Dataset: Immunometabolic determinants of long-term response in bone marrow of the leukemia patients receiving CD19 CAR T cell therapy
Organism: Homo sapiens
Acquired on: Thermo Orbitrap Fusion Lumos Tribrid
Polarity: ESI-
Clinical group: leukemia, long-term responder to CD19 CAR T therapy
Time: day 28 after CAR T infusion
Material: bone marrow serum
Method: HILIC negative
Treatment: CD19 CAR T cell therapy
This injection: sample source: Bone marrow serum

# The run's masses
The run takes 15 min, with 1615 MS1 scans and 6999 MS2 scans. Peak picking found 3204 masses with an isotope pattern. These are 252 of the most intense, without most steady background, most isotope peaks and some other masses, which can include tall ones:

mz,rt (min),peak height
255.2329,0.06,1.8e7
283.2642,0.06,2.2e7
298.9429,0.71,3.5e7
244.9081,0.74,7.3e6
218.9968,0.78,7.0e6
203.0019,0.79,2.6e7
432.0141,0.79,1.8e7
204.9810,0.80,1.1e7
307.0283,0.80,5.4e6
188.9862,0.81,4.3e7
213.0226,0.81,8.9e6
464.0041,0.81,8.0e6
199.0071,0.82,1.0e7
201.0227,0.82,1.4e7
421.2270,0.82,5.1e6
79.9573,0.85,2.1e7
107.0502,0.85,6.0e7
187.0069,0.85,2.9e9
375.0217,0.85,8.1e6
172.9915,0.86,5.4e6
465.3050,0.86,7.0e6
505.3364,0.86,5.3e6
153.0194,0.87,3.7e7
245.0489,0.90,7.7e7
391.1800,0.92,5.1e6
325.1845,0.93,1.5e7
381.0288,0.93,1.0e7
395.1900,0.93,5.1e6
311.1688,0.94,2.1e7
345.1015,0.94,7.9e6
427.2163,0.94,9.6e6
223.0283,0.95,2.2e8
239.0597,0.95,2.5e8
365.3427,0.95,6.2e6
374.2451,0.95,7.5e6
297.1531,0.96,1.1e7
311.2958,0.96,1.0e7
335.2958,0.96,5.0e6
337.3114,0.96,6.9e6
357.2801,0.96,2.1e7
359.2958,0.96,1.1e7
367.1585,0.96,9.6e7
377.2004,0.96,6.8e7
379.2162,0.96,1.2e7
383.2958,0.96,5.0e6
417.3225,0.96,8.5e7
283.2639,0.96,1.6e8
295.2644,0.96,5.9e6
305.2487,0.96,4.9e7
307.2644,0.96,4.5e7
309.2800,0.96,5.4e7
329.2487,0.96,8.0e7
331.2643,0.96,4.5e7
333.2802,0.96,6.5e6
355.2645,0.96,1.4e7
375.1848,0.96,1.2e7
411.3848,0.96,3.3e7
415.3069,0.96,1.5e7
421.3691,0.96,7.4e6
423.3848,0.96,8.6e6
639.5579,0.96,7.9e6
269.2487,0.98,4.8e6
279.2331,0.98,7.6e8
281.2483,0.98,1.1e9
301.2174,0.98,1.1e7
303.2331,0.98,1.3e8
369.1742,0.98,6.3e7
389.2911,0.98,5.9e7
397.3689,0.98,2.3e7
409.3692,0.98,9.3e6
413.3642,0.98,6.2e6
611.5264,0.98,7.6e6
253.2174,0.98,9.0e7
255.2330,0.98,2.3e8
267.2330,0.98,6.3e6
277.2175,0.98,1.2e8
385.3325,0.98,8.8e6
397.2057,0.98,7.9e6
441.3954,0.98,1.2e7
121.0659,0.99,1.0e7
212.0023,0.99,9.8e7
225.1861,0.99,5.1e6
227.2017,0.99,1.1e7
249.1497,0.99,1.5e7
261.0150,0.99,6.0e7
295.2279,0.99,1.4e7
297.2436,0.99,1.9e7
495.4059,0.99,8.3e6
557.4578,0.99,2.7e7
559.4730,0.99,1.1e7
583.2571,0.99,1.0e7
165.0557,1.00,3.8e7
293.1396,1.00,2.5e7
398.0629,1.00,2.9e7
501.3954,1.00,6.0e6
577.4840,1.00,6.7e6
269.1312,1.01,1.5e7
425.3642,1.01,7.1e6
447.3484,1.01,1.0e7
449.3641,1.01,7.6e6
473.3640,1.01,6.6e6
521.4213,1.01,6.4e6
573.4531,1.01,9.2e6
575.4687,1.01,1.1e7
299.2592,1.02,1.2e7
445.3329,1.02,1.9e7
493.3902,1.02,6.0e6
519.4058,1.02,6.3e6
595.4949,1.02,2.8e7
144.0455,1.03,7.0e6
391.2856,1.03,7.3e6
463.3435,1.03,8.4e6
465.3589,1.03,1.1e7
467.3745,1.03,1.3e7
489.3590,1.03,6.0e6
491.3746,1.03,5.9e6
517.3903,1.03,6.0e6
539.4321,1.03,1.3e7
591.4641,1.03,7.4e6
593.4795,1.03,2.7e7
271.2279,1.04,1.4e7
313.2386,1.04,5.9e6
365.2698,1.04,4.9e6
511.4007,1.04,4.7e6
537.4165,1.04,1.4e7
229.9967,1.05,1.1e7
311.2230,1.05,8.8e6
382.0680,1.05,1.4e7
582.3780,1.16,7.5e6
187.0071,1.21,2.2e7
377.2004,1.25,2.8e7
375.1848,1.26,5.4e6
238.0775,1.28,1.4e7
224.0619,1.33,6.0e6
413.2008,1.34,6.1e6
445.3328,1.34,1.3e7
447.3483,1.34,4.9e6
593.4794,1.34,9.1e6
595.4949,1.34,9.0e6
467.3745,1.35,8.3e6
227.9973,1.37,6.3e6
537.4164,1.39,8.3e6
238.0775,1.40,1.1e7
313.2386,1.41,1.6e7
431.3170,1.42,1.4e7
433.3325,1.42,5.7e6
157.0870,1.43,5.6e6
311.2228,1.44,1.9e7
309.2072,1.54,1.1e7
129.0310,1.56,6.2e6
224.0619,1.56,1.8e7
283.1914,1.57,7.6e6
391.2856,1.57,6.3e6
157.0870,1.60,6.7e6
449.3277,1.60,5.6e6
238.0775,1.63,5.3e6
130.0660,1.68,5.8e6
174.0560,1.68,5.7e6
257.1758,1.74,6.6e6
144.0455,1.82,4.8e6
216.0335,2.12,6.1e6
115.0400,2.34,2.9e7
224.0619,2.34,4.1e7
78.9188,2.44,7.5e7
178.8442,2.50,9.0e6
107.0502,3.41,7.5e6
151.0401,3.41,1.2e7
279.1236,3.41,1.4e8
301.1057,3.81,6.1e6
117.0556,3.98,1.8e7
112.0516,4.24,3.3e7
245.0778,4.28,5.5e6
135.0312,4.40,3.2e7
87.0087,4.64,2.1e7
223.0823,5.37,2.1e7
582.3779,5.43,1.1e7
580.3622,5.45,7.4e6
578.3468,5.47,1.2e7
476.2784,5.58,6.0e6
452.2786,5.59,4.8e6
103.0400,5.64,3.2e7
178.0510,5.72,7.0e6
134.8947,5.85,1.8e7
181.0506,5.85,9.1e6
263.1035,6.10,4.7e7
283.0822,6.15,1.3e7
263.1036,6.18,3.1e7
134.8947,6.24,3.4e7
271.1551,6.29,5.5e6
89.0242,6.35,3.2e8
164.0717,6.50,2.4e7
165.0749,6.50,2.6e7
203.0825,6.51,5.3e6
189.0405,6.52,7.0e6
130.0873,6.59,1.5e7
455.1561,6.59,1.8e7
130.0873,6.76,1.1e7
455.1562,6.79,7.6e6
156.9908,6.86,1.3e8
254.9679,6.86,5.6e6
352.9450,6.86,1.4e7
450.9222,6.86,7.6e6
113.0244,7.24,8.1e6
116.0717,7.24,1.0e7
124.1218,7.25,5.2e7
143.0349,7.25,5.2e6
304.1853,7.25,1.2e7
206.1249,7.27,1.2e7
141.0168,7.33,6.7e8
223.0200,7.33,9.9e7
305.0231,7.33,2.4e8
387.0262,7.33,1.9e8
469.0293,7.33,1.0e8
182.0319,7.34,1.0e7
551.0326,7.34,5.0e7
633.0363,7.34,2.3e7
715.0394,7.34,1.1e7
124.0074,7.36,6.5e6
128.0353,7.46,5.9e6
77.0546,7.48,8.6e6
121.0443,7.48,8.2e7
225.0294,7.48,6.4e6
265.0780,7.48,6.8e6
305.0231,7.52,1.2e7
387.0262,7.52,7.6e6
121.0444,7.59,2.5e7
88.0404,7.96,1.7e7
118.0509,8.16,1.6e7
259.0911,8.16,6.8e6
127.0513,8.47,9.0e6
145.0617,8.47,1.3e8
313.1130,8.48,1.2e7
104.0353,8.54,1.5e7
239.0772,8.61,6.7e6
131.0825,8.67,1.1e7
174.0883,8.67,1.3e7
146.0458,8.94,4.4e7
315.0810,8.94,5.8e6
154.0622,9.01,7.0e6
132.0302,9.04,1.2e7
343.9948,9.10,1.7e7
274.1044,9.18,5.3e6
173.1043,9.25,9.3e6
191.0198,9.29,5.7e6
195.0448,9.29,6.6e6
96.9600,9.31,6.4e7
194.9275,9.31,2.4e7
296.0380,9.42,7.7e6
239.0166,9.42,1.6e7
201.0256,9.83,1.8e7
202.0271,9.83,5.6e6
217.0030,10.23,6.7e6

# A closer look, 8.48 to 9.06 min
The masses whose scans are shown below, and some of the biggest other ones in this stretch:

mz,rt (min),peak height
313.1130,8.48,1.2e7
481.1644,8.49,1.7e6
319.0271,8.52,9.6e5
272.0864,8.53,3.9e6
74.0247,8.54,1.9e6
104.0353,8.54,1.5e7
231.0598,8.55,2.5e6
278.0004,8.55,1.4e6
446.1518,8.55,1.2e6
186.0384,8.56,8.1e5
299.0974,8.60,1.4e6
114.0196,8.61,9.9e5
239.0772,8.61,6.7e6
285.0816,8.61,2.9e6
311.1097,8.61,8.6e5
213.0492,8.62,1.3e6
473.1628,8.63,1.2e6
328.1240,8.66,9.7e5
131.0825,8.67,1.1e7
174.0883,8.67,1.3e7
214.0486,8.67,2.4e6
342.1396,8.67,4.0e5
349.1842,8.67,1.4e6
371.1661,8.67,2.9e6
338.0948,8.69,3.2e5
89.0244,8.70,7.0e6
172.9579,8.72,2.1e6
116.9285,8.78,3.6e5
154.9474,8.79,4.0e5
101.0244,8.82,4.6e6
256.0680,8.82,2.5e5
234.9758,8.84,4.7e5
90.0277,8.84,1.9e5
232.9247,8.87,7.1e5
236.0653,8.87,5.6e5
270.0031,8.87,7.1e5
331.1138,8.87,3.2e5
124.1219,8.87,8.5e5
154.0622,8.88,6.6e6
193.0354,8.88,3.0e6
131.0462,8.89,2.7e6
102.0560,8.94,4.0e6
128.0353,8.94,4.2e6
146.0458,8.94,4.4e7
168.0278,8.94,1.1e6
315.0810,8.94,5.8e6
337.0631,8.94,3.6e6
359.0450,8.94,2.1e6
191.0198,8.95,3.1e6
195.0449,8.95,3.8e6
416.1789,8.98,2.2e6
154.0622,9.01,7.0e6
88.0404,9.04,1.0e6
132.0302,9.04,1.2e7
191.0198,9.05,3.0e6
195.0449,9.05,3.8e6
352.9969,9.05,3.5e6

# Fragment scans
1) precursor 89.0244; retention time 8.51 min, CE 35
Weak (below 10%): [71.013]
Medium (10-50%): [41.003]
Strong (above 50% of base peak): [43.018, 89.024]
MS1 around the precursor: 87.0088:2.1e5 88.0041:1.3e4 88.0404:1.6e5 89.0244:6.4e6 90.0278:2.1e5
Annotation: Ion formula C3H5O3-; adduct and structure open.
Peak assignments:
41.003: C2HO-
43.018: C2H3O-
89.024: precursor

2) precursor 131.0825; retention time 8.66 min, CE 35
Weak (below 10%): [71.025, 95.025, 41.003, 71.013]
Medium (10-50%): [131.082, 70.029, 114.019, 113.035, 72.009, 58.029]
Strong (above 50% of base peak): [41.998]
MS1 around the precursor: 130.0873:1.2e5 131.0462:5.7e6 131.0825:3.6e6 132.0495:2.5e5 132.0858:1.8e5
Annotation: Ion formula C5H11N2O2-; adduct and structure open.
Peak assignments:
41.998: CNO-
58.029: C2H4NO-
70.029: C3H4NO-
71.025: C2H3N2O-
72.009: C2H2NO2-
131.082: precursor

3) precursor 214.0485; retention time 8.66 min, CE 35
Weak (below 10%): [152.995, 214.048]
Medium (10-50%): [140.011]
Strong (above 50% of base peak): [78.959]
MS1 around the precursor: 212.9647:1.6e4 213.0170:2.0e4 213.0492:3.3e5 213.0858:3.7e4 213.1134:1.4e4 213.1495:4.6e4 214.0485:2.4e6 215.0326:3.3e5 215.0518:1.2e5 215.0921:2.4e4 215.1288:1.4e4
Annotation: Ion formula C5H13NO6P-; adduct and structure open. Likely class: Glycerophospholipids.
Peak assignments:
78.959: O3P-
140.011: C2H7NO4P-
214.048: precursor

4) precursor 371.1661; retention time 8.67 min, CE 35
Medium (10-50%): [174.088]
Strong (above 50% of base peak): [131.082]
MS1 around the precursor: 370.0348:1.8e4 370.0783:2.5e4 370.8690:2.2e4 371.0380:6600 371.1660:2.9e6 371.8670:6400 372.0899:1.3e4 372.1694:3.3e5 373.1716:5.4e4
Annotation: Ion formula C12H24N6NaO6-; adduct and structure open. This ion alone may not settle the call.
Peak assignments:
131.082: C5H11N2O2-
174.088: C6H12N3O3-

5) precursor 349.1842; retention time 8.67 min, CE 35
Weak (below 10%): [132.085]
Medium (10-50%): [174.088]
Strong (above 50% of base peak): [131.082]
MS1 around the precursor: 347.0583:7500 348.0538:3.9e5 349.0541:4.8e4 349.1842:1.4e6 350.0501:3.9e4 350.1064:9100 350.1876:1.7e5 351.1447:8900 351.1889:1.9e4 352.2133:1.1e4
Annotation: Ion formula C12H25N6O6-; adduct and structure open. Likely class: Carboxylic acids and derivatives.
Peak assignments:
131.082: C5H11N2O2-
174.088: C6H12N3O3-

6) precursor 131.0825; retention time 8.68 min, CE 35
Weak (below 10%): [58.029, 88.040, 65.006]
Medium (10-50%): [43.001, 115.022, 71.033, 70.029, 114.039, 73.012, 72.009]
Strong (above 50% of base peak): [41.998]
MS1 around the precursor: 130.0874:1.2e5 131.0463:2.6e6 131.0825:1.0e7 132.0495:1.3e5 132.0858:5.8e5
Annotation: Ion formula C5H11N2O2-; adduct and structure open.
Peak assignments:
41.998: CNO-
58.029: C2H4NO-
70.029: C3H4NO-
72.009: C2H2NO2-
88.040: C3H6NO2-

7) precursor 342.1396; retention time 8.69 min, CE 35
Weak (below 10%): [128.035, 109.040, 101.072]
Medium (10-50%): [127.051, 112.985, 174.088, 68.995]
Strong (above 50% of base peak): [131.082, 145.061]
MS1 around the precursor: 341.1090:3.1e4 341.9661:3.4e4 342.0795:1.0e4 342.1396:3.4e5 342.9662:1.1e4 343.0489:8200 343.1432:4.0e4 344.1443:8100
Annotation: Low-mass fragments fit 174.088 C6H12N3O3-, 145.061 C5H9N2O3-, 131.082 C5H11N2O2-, 128.035 C5H6NO3-, 127.051 C5H7N2O2-, 109.040 C5H5N2O-.

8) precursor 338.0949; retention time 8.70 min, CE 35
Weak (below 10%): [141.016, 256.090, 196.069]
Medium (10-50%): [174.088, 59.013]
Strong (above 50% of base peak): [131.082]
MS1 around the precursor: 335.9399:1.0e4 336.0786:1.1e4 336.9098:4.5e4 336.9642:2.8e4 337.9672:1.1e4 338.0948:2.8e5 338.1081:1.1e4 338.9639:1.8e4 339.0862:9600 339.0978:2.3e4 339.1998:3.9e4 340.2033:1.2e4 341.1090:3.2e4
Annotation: Low-mass fragments fit 174.088 C6H12N3O3-, 131.082 C5H11N2O2-, 59.013 C2H3O2-.

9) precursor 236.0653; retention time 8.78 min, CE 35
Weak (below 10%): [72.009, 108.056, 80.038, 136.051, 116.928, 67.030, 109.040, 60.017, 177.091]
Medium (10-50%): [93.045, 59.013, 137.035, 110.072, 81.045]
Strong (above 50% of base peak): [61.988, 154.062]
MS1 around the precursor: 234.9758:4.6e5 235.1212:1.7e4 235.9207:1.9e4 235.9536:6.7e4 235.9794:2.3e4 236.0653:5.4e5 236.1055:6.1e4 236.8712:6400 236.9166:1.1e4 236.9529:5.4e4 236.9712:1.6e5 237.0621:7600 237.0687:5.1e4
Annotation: Ion formula C8H11N3NaO4-; adduct and structure open. Likely class: Carboxylic acids and derivatives. This ion alone may not settle the call.
Peak assignments:
59.013: C2H3O2-
72.009: C2H2NO2-
81.045: C4H5N2-
93.045: C5H5N2-
108.056: C5H6N3-
110.072: C5H8N3-
136.051: C6H6N3O-
137.035: C6H5N2O2-
154.062: C6H8N3O2-

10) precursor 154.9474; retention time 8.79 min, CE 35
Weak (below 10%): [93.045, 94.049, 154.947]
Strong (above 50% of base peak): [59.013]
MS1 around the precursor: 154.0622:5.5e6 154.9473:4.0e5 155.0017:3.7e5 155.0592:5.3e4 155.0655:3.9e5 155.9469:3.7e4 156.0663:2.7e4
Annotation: Unknown. The spectrum may be mixed.

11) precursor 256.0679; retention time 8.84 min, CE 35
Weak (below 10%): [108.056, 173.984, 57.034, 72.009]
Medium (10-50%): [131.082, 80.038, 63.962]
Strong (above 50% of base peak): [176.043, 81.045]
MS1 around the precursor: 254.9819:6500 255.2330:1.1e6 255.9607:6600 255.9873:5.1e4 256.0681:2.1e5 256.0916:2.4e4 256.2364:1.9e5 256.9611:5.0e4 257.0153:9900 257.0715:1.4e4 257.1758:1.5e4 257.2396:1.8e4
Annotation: Low-mass fragments fit 131.082 C5H11N2O2-, 72.009 C2H2NO2-. The spectrum may be mixed.

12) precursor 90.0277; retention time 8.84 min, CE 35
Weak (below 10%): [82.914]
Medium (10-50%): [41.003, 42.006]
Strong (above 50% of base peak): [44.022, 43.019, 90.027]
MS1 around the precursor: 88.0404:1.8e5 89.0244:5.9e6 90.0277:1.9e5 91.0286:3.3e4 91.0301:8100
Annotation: Ion formula C3H5O3-; adduct and structure open. What was isolated is the M+1 isotope of that ion.

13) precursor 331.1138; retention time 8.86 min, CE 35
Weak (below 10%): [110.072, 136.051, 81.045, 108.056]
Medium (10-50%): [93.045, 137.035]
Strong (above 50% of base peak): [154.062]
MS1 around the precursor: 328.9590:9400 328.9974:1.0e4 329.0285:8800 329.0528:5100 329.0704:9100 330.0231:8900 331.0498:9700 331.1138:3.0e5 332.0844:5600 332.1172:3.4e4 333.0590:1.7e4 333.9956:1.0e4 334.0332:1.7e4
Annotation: histidine, C6H9N3O2, [2M+Na-2H]-, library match (level 2). SMILES NC(Cc1cnc[nH]1)C(=O)O.
Peak assignments:
93.045: C5H5N2-
136.051: C6H6N3O- (*C(=O)C(N)Cc1cnc[nH]1)
137.035: C6H5N2O2- (*C(Cc1cnc[nH]1)C(=O)O)
154.062: C6H8N3O2-

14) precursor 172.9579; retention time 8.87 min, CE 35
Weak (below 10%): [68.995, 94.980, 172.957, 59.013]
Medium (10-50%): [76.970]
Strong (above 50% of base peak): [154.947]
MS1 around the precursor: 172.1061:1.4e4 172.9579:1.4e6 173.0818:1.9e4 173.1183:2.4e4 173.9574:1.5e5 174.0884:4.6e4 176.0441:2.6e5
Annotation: Likely inorganic or metal-containing ion.

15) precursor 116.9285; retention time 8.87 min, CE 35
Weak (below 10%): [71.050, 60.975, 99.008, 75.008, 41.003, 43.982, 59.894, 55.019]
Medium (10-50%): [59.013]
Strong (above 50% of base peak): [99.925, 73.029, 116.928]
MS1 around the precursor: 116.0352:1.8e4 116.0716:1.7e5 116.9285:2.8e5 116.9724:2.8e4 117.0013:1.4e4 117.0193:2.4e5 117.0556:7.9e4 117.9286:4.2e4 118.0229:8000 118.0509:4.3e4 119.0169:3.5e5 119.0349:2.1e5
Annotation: No confident match or formula. The spectrum may be mixed.

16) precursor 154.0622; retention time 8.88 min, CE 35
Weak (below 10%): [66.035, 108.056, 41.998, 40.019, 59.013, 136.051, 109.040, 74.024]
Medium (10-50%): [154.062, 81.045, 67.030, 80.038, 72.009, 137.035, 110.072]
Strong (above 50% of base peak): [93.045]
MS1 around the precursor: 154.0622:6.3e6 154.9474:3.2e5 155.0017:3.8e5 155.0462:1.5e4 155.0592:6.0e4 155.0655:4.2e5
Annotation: Appears at about the same time as scan 13, and the two masses fit one molecule, C6H9N3O2, as [2M+Na-2H]- there and [M-H]- here. C6H9N3O2, seen as [M-H]-. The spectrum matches histidine, NC(Cc1cnc[nH]1)C(=O)O (MSI level 2). (Carboxylic acids and derivatives).
Peak assignments:
66.035: C4H4N-
67.030: C3H3N2-
72.009: C2H2NO2-
74.024: C2H4NO2- glycinate
80.038: C4H4N2-•
81.045: C4H5N2- (*Cc1cnc[nH]1)
93.045: C5H5N2-
108.056: C5H6N3-
109.040: C5H5N2O-
110.072: C5H8N3-
136.051: C6H6N3O-
137.035: C6H5N2O2-
154.062: precursor

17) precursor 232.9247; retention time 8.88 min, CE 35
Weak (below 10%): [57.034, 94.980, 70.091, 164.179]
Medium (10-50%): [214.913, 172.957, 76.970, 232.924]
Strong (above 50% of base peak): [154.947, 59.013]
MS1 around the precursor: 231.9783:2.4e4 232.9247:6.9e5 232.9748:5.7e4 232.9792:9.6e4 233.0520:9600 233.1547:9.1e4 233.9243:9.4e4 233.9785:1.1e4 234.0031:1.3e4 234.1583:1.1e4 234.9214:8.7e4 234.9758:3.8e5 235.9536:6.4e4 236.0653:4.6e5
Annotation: Likely inorganic or metal-containing ion.

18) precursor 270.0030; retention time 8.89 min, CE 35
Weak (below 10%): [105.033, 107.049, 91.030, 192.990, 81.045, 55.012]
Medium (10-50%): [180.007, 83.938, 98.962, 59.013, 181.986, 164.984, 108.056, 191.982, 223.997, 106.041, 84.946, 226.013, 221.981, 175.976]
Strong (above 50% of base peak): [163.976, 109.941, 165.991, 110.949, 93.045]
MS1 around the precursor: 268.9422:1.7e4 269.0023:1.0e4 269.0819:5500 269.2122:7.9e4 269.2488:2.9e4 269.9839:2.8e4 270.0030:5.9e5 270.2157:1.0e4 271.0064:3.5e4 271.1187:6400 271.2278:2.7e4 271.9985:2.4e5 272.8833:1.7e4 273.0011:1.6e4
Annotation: Mass differences fit CO2 to 226.013, CH2O2 to 223.997. Low-mass fragments fit 106.041 C5H4N3-, 93.045 C5H5N2-, 91.030 C5H3N2-, 59.013 C2H3O2-.

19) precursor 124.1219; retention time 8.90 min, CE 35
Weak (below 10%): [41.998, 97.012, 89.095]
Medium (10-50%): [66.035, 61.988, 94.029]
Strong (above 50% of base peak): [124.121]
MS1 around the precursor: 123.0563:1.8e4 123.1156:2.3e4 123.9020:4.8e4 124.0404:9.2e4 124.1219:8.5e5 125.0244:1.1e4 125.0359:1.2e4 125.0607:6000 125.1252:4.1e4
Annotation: Unknown.

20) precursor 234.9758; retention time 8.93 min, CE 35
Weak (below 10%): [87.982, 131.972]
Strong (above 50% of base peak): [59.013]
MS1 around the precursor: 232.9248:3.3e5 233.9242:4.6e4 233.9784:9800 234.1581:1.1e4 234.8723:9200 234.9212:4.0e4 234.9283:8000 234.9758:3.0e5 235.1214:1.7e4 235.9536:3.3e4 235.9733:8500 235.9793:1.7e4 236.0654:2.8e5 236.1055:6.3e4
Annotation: Low-mass fragments fit 59.013 C2H3O2-. Tentative formulas, best first: C6H4ClN2O6-, score 0.18.

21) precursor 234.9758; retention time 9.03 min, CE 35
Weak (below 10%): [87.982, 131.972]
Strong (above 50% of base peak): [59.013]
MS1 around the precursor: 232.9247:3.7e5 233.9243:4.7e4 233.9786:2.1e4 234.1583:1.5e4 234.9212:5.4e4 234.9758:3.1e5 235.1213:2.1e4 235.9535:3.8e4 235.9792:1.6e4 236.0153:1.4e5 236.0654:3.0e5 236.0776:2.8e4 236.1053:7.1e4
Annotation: Low-mass fragments fit 59.013 C2H3O2-. Tentative formulas, best first: C6H4ClN2O6-, score 0.31.

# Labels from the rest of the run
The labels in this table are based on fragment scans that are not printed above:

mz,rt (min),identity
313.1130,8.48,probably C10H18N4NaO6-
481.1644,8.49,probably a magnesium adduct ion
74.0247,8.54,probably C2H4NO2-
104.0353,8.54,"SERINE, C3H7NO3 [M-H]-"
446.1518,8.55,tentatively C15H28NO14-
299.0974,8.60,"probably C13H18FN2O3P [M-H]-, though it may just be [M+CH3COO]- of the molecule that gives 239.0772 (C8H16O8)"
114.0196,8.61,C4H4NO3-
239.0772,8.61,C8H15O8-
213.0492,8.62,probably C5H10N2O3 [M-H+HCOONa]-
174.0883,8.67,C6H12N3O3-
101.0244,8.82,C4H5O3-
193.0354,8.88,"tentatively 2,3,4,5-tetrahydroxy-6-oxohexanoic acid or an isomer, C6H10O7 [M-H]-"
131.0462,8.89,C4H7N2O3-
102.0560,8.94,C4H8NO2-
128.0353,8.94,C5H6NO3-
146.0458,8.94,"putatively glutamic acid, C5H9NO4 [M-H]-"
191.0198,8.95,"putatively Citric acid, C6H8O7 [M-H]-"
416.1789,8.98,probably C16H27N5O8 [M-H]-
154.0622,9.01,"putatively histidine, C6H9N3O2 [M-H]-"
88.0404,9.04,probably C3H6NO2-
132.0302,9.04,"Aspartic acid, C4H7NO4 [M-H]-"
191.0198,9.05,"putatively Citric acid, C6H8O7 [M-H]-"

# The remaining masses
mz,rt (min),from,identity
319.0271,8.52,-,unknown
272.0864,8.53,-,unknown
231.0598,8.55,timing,probably [2M+Na-2H]- of the molecule that gives 104.0353 (SERINE)
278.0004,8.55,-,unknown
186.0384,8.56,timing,probably [M-H+CH3COONa]- of the molecule that gives 104.0353 (SERINE)
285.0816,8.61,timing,probably [M+HCOO]- of the molecule that gives 239.0772 (C8H16O8)
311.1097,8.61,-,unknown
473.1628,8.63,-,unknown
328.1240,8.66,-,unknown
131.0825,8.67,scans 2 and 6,C5H11N2O2-
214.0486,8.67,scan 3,C5H13NO6P-
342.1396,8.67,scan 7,unknown
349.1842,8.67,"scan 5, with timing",probably [2M-H]- of the molecule that gives 174.0883 (C6H13N3O3)
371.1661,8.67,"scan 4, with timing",probably [2M+Na-2H]- of the molecule that gives 174.0883 (C6H13N3O3)
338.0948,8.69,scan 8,unknown
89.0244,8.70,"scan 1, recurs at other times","C3H5O3- (perhaps background, or a peak's tail)"
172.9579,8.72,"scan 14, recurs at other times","probably an inorganic or metal-containing ion (perhaps background, or a peak's tail)"
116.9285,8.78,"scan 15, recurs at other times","unknown (perhaps background, or a peak's tail)"
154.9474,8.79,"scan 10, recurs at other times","unknown (perhaps background, or a peak's tail)"
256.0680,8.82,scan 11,unknown
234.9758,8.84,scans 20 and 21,unknown
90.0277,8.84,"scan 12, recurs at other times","perhaps an isotope peak of C3H5O3- (perhaps background, or a peak's tail)"
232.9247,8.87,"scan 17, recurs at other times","probably an inorganic or metal-containing ion (perhaps background, or a peak's tail)"
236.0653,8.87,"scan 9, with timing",probably [M-H+CH3COONa]- of the molecule that gives 154.0622 (putatively histidine)
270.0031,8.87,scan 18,unknown
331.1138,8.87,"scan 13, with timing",probably [2M+Na-2H]- of the molecule that gives 154.0622 (putatively histidine)
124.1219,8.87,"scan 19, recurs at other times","unknown (perhaps background, or a peak's tail)"
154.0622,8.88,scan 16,"putatively histidine, C6H9N3O2 [M-H]-"
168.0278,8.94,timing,probably [M+Na-2H]- of the molecule that gives 146.0458 (putatively glutamic acid)
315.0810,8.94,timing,probably [2M+Na-2H]- of the molecule that gives 146.0458 (putatively glutamic acid)
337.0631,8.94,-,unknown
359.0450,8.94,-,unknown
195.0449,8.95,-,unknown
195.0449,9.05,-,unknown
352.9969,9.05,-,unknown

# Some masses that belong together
- At 8.54 min, 3 masses probably come from one molecule, SERINE (C3H7NO3): 104.0353 [M-H]-, 186.0384 [M-H+CH3COONa]- and 231.0598 [2M+Na-2H]-.
- At 8.61 min, 2 masses probably come from one molecule, C8H16O8: 239.0772 [M-H]- and 285.0816 [M+HCOO]-.
- At 8.67 min, 3 masses probably come from one molecule, C6H13N3O3: 174.0883 [M-H]-, 349.1842 [2M-H]- and 371.1661 [2M+Na-2H]-.
- At 8.88 min, 3 masses probably come from one molecule, putatively histidine (C6H9N3O2): 154.0622 [M-H]-, 236.0653 [M-H+CH3COONa]- and 331.1138 [2M+Na-2H]-.
- At 8.94 min, 3 masses probably come from one molecule, putatively glutamic acid (C5H9NO4): 146.0458 [M-H]-, 168.0278 [M+Na-2H]- and 315.0810 [2M+Na-2H]-.